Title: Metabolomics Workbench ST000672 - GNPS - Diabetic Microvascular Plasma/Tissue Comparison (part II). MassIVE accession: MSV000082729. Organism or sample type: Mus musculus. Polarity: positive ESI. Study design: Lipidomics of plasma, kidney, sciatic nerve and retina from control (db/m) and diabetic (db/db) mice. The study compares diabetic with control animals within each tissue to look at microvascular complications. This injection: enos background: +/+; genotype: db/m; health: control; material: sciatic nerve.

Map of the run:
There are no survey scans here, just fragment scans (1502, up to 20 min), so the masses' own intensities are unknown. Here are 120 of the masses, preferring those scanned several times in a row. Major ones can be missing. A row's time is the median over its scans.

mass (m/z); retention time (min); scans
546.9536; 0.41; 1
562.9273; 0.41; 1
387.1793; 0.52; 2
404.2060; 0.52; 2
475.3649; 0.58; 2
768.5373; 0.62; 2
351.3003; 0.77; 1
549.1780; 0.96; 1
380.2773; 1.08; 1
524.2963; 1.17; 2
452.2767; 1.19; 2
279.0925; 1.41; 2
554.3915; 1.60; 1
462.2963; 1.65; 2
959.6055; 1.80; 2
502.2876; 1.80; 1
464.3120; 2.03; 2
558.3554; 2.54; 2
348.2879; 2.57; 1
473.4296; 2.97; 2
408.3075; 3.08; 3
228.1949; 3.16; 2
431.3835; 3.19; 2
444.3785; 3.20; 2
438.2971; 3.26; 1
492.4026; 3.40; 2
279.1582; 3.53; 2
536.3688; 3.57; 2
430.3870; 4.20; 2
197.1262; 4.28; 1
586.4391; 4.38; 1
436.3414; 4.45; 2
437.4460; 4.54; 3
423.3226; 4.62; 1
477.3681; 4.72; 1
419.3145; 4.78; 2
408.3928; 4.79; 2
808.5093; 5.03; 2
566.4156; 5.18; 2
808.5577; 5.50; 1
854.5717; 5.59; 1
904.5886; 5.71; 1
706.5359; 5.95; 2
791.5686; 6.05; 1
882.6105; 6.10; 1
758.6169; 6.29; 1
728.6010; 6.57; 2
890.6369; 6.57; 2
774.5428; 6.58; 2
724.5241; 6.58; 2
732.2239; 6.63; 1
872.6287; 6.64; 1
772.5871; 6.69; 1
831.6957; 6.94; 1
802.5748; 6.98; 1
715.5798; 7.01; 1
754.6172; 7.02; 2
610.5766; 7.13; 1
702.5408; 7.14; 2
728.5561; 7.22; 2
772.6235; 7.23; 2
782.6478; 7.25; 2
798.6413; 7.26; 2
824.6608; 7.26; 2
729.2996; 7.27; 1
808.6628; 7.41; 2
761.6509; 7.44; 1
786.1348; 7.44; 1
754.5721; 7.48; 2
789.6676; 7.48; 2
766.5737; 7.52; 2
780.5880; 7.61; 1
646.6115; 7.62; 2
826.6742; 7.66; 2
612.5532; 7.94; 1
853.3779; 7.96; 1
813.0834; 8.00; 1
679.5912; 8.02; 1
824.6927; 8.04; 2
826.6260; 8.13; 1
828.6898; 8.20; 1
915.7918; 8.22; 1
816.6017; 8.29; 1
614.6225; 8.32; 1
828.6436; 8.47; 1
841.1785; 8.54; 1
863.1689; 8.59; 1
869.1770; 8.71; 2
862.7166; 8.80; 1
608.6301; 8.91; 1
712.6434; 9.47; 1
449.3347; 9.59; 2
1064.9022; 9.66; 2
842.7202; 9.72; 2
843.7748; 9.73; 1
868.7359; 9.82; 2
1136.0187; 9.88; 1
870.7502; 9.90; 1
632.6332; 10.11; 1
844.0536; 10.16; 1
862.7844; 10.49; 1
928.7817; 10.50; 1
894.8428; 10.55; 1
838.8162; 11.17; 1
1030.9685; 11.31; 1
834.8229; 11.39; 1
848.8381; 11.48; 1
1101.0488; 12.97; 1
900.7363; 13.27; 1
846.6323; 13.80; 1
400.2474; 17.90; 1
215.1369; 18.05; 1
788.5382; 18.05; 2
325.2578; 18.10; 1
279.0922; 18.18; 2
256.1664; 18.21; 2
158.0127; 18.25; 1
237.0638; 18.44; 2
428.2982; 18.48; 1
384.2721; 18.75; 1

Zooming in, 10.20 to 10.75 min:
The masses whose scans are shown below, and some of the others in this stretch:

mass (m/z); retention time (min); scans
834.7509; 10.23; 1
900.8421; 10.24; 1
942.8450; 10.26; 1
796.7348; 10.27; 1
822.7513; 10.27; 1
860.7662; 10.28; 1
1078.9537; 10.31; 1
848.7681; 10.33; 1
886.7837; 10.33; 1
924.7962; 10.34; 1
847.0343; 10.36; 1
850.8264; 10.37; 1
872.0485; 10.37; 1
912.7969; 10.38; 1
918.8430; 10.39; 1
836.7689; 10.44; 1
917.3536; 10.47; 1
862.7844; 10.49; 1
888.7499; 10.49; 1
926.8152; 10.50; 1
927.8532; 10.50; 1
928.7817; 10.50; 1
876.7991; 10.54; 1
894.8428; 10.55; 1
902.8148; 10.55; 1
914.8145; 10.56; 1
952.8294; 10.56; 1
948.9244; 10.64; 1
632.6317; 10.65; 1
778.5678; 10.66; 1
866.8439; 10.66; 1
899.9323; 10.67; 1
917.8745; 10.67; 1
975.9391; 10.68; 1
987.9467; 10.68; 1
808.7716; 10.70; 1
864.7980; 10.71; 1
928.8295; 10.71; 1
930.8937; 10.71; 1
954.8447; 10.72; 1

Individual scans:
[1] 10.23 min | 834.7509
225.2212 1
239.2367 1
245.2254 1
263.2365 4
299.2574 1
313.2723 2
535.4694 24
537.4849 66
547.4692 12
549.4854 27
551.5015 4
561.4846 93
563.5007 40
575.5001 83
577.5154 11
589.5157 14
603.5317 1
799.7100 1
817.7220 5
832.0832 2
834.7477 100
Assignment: triacylglycerol; TG 49:2; C52H96O6; [M+NH4]+.
Peak formulas, by exact mass:
535.4694: C34H63O4+
537.4849: C34H65O4+
547.4692: C35H63O4+
549.4854: C35H65O4+
561.4846: C36H65O4+
563.5007: C36H67O4+
575.5001: C37H67O4+
577.5154: C37H69O4+
589.5157: C38H69O4+
817.7220: C52H97O6+
834.7477: C52H100NO6+ (precursor)

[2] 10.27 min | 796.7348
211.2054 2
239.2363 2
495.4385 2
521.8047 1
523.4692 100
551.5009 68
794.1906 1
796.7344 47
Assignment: triacylglycerol; TG 46:0; C49H94O6; [M+NH4]+.
Peak formulas, by exact mass:
523.4692: C33H63O4+
551.5009: C35H67O4+
796.7344: C49H98NO6+ (precursor)

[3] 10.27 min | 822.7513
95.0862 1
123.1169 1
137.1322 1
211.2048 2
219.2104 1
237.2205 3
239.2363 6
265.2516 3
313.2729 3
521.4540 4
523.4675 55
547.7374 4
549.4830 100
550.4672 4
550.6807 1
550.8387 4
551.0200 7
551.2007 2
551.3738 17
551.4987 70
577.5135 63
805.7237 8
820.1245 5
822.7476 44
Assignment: [M+NH4]+ of TG 48:1, C51H96O6 (rule-based lipid annotation). Sum composition; the individual chains are not resolved.
Peak formulas, by exact mass:
239.2363: C16H31O+
805.7237: C51H97O6+
822.7476: C51H100NO6+ (precursor)

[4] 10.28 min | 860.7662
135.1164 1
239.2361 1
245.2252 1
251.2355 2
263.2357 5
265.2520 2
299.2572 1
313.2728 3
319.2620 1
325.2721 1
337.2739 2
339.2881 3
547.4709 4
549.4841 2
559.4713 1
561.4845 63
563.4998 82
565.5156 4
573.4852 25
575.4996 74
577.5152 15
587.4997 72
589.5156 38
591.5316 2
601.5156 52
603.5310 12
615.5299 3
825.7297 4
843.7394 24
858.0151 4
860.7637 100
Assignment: triacylglycerol; TG 51:3; C54H98O6; [M+NH4]+.
Peak formulas, by exact mass:
263.2357: C18H31O+
547.4709: C35H63O4+
561.4845: C36H65O4+
563.4998: C36H67O4+
565.5156: C36H69O4+
573.4852: C37H65O4+
575.4996: C37H67O4+
577.5152: C37H69O4+
587.4997: C38H67O4+
589.5156: C38H69O4+
601.5156: C39H69O4+
603.5310: C39H71O4+
825.7297: C54H97O5+
843.7394: C54H99O6+
860.7637: C54H102NO6+ (precursor)

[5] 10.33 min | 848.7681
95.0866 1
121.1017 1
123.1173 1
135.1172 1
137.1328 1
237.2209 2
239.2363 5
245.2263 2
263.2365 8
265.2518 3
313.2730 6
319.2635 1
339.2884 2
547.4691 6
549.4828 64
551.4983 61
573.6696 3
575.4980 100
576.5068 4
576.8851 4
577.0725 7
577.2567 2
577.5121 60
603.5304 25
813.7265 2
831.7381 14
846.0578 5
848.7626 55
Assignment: triacylglycerol; TG 50:2; C53H98O6; [M+NH4]+.
Peak formulas, by exact mass:
239.2363: C16H31O+
263.2365: C18H31O+
313.2730: C19H37O3+
547.4691: C35H63O4+
603.5304: C39H71O4+
831.7381: C53H99O6+
848.7626: C53H102NO6+ (precursor)

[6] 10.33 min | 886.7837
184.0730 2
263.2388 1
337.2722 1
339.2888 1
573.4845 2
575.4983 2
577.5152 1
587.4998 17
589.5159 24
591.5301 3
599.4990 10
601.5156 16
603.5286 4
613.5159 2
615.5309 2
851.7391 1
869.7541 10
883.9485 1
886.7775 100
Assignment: triacylglycerol; TG 53:4; C56H100O6; [M+NH4]+. Only the total of carbons and double bonds is known.
Peak formulas, by exact mass:
573.4845: C37H65O4+
587.4998: C38H67O4+
589.5159: C38H69O4+
601.5156: C39H69O4+
613.5159: C40H69O4+
615.5309: C40H71O4+
869.7541: C56H101O6+
886.7775: C56H104NO6+ (precursor)

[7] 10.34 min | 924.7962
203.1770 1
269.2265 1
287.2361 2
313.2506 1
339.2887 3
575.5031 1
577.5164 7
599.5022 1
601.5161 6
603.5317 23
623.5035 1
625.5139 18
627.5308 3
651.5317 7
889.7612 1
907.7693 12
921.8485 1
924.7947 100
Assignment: triacylglycerol; TG 56:6; C59H102O6; [M+NH4]+. Only the total of carbons and double bonds is known.
Peak formulas, by exact mass:
269.2265: C20H29+
287.2361: C20H31O+
313.2506: C22H33O+
339.2887: C21H39O3+
577.5164: C37H69O4+
601.5161: C39H69O4+
603.5317: C39H71O4+
627.5308: C41H71O4+
651.5317: C43H71O4+
889.7612: C59H101O5+
907.7693: C59H103O6+
924.7947: C59H106NO6+ (precursor)

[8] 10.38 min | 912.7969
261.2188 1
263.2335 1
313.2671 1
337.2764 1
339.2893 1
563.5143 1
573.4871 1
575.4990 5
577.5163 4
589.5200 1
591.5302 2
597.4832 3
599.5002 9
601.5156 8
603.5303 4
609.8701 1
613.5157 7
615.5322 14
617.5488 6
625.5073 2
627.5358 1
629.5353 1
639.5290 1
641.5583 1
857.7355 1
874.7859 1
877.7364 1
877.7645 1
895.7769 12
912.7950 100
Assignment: triacylglycerol; TG 55:5; C58H102O6; [M+NH4]+. Sum composition; the individual chains are not resolved.
Peak formulas, by exact mass:
339.2893: C21H39O3+
573.4871: C37H65O4+
577.5163: C37H69O4+
589.5200: C38H69O4+
599.5002: C39H67O4+
601.5156: C39H69O4+
603.5303: C39H71O4+
613.5157: C40H69O4+
615.5322: C40H71O4+
617.5488: C40H73O4+
625.5073: C40H67NO4+•
627.5358: C41H71O4+
874.7859: C55H104NO6+
877.7645: C58H101O5+
895.7769: C58H103O6+
912.7950: C58H106NO6+ (precursor)

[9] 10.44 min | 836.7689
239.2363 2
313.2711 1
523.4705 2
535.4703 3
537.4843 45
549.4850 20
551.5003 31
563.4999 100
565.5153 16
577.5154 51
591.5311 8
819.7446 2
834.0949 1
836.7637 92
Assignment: triacylglycerol; TG 49:1; C52H98O6; [M+NH4]+.
Peak formulas, by exact mass:
537.4843: C34H65O4+
549.4850: C35H65O4+
551.5003: C35H67O4+
563.4999: C36H67O4+
565.5153: C36H69O4+
577.5154: C37H69O4+
591.5311: C38H71O4+
836.7637: C52H102NO6+ (precursor)

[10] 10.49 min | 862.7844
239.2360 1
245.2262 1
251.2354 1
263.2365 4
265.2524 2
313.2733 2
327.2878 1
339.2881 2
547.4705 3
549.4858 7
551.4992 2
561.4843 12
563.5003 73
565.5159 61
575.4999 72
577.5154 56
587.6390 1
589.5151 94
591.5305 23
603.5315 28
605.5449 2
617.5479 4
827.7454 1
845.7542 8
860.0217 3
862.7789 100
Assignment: triacylglycerol; TG 51:2; C54H100O6; [M+NH4]+.
Peak formulas, by exact mass:
549.4858: C35H65O4+
561.4843: C36H65O4+
563.5003: C36H67O4+
565.5159: C36H69O4+
575.4999: C37H67O4+
577.5154: C37H69O4+
589.5151: C38H69O4+
591.5305: C38H71O4+
603.5315: C39H71O4+
617.5479: C40H73O4+
845.7542: C54H101O6+
862.7789: C54H104NO6+ (precursor)

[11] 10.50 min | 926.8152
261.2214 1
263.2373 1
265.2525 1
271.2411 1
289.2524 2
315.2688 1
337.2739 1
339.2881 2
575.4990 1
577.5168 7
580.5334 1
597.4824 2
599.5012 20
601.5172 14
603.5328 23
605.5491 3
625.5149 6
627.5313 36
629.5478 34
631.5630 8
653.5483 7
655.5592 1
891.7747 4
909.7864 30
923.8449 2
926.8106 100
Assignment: [M+NH4]+ of TG 56:5, C59H104O6 (rule-based lipid annotation). Only the total of carbons and double bonds is known.
Peak formulas, by exact mass:
289.2524: C20H33O+
339.2881: C21H39O3+
577.5168: C37H69O4+
599.5012: C39H67O4+
601.5172: C39H69O4+
603.5328: C39H71O4+
605.5491: C39H73O4+
625.5149: C41H69O4+
627.5313: C41H71O4+
629.5478: C41H73O4+
631.5630: C41H75O4+
653.5483: C43H73O4+
891.7747: C59H103O5+
909.7864: C59H105O6+
926.8106: C59H108NO6+ (precursor)

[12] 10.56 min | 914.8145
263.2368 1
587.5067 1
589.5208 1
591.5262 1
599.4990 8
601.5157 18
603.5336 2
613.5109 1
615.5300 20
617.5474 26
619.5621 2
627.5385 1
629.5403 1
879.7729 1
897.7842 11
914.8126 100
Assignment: [M+NH4]+ of TG 55:4, C58H104O6 (rule-based lipid annotation). Sum composition; the individual chains are not resolved.
Peak formulas, by exact mass:
599.4990: C39H67O4+
601.5157: C39H69O4+
603.5336: C39H71O4+
617.5474: C40H73O4+
619.5621: C40H75O4+
897.7842: C58H105O6+
914.8126: C58H108NO6+ (precursor)

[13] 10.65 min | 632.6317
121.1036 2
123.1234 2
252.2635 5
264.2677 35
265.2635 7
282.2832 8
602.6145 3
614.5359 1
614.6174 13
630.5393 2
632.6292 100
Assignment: Lipid: Cer 18:1;O2/24:0 (C42H83NO3, [M+H-H2O]+). Double-bond positions are not determined.
Peak formulas, by exact mass:
264.2677: C18H34N+
632.6292: C42H82NO2+ (precursor)

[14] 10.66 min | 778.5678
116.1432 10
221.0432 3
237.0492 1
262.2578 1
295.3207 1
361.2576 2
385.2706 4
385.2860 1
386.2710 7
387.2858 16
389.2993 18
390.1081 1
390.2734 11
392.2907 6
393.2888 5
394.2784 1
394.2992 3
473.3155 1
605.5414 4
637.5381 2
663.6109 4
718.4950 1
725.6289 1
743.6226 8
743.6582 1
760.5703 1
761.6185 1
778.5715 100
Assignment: Best ion formula, uncertain: C45H81NO7P+.

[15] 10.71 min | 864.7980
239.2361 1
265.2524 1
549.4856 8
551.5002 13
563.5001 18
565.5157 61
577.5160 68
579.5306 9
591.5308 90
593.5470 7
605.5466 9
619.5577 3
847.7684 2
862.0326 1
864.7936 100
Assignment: Level 3: TG 51:1 | C54H102O6 | [M+NH4]+. Only the total of carbons and double bonds is known.
Peak formulas, by exact mass:
549.4856: C35H65O4+
551.5002: C35H67O4+
563.5001: C36H67O4+
565.5157: C36H69O4+
577.5160: C37H69O4+
579.5306: C37H71O4+
591.5308: C38H71O4+
593.5470: C38H73O4+
605.5466: C39H73O4+
864.7936: C54H106NO6+ (precursor)

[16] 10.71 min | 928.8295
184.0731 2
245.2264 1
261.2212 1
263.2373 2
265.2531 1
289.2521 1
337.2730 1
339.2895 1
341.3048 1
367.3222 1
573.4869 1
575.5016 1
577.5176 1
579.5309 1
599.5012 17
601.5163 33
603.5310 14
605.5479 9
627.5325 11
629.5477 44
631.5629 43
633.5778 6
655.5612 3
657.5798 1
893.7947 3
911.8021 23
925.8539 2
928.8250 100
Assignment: Lipid: TG 56:4 (C59H106O6, [M+NH4]+).
Peak formulas, by exact mass:
599.5012: C39H67O4+
601.5163: C39H69O4+
603.5310: C39H71O4+
605.5479: C39H73O4+
627.5325: C41H71O4+
629.5477: C41H73O4+
631.5629: C41H75O4+
633.5778: C41H77O4+
655.5612: C43H75O4+
893.7947: C59H105O5+
911.8021: C59H107O6+
928.8250: C59H110NO6+ (precursor)

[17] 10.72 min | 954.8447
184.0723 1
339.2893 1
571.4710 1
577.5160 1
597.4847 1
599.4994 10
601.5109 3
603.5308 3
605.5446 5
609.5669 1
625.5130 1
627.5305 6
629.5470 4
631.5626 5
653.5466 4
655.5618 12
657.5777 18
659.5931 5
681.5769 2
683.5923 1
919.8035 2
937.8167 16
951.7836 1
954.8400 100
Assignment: [M+NH4]+ of TG 58:5, C61H108O6 (rule-based lipid annotation).
Peak formulas, by exact mass:
597.4847: C39H65O4+
599.4994: C39H67O4+
603.5308: C39H71O4+
627.5305: C41H71O4+
629.5470: C41H73O4+
631.5626: C41H75O4+
653.5466: C43H73O4+
655.5618: C43H75O4+
657.5777: C43H77O4+
659.5931: C43H79O4+
681.5769: C45H77O4+
937.8167: C61H109O6+
954.8400: C61H112NO6+ (precursor)

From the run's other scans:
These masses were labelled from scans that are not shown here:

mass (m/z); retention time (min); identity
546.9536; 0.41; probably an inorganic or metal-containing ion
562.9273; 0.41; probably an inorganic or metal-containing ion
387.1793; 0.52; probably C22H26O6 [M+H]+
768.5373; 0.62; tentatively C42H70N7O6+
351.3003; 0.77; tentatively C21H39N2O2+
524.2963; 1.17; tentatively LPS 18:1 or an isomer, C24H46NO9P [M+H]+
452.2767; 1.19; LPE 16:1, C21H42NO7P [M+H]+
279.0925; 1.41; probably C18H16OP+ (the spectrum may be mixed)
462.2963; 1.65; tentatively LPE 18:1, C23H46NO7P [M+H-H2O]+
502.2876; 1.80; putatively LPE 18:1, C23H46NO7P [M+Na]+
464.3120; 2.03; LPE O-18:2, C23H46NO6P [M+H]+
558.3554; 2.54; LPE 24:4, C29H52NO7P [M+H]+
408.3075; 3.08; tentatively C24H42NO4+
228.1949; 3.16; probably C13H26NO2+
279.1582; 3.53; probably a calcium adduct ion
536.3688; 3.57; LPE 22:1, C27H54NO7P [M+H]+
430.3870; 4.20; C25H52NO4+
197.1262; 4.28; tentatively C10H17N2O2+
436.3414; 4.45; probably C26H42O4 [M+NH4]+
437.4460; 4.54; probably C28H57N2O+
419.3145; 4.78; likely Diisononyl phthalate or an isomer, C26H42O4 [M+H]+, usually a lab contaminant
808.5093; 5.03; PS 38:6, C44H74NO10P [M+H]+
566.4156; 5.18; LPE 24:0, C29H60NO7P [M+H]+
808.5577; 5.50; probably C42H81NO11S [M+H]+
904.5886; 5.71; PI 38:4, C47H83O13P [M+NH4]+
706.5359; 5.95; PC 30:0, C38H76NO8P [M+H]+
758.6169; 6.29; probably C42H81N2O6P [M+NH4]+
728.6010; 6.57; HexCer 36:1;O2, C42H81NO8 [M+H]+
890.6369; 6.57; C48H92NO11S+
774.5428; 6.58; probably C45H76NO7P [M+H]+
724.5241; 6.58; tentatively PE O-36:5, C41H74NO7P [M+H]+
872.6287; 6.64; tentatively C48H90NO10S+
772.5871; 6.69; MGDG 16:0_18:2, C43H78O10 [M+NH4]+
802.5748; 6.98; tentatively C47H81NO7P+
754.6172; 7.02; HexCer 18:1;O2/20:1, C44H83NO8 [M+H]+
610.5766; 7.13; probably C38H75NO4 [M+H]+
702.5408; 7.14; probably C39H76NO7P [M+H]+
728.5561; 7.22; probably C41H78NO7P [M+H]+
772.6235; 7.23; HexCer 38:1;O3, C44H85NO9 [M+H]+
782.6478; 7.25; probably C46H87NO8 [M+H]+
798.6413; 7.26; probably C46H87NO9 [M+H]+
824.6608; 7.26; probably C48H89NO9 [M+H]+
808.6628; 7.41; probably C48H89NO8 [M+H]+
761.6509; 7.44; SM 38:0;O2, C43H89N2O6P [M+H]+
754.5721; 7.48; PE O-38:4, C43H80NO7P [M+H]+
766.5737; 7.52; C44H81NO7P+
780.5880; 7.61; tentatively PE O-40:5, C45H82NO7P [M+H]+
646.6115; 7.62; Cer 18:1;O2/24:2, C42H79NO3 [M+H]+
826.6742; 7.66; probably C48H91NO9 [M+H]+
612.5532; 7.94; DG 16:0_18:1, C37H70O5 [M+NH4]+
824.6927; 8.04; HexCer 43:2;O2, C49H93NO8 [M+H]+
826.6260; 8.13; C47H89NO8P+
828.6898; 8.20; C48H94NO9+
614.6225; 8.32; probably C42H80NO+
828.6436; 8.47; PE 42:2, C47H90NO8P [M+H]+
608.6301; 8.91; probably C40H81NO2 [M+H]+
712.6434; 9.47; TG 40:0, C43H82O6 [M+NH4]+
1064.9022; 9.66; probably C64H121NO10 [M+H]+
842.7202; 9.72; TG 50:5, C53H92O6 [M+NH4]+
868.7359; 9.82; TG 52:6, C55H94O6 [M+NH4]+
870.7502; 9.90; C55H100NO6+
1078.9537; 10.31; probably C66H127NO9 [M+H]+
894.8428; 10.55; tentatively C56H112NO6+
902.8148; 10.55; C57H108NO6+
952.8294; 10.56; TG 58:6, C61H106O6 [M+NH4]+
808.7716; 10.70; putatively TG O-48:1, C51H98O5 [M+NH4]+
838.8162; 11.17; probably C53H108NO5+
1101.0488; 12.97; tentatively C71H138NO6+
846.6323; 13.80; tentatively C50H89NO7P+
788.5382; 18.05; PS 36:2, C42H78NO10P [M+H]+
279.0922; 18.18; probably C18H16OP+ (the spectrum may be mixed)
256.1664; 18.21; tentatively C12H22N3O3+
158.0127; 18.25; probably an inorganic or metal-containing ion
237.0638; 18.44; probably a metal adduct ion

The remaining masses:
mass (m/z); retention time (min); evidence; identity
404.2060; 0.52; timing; probably [M+NH4]+ of the molecule that gives 387.1793 (C22H26O6)
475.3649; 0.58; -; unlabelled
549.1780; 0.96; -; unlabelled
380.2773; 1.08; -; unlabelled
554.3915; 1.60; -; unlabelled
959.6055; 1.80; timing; probably [2M+H]+ of the molecule that gives 502.2876 (putatively LPE 18:1)
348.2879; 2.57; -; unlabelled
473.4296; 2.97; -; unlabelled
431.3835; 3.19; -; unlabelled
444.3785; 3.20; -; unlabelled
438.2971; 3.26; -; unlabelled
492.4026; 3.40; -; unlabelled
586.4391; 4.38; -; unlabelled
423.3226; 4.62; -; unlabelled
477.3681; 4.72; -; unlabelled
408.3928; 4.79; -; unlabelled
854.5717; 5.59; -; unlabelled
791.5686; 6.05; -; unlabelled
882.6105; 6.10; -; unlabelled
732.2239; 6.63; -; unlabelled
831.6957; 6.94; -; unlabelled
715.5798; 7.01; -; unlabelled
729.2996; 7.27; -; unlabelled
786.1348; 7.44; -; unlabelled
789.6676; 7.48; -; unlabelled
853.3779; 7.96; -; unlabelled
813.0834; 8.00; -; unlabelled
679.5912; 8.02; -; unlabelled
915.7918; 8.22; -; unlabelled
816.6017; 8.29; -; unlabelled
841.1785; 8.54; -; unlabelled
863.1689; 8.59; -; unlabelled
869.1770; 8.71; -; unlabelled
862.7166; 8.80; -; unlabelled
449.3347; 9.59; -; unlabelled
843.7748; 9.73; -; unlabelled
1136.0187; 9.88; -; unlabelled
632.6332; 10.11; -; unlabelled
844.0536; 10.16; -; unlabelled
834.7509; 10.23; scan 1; TG 49:2, C52H96O6 [M+NH4]+
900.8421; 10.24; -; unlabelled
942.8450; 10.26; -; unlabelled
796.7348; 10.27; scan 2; TG 46:0, C49H94O6 [M+NH4]+
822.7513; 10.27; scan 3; TG 48:1, C51H96O6 [M+NH4]+
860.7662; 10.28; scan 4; TG 51:3, C54H98O6 [M+NH4]+
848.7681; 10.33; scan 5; TG 50:2, C53H98O6 [M+NH4]+
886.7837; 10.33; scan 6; TG 53:4, C56H100O6 [M+NH4]+
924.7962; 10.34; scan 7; TG 56:6, C59H102O6 [M+NH4]+
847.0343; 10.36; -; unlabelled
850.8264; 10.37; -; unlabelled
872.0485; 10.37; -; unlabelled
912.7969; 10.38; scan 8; TG 55:5, C58H102O6 [M+NH4]+
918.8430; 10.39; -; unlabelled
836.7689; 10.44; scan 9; TG 49:1, C52H98O6 [M+NH4]+
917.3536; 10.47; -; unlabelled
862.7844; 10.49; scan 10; TG 51:2, C54H100O6 [M+NH4]+
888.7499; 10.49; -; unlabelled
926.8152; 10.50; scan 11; TG 56:5, C59H104O6 [M+NH4]+
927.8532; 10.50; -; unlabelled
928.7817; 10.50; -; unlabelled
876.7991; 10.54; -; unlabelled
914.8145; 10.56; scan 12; TG 55:4, C58H104O6 [M+NH4]+
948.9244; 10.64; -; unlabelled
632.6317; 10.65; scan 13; Cer 18:1;O2/24:0, C42H83NO3 [M+H-H2O]+
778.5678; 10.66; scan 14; tentatively C45H81NO7P+
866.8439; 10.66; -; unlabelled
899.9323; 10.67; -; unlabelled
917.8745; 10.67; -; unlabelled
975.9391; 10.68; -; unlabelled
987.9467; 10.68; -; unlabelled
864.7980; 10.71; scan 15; TG 51:1, C54H102O6 [M+NH4]+
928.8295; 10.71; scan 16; TG 56:4, C59H106O6 [M+NH4]+
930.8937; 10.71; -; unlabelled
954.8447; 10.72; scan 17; TG 58:5, C61H108O6 [M+NH4]+
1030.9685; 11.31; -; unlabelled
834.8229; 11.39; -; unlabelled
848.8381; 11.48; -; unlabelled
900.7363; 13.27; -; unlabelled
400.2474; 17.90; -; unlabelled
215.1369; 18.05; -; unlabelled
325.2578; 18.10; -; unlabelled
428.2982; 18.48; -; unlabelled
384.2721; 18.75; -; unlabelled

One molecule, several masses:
- At 0.52 min, 2 masses probably come from one molecule, C22H26O6: 387.1793 [M+H]+ and 404.2060 [M+NH4]+.
- At 1.80 min, 2 masses probably come from one molecule, putatively LPE 18:1 (C23H46NO7P): 502.2876 [M+Na]+ and 959.6055 [2M+H]+.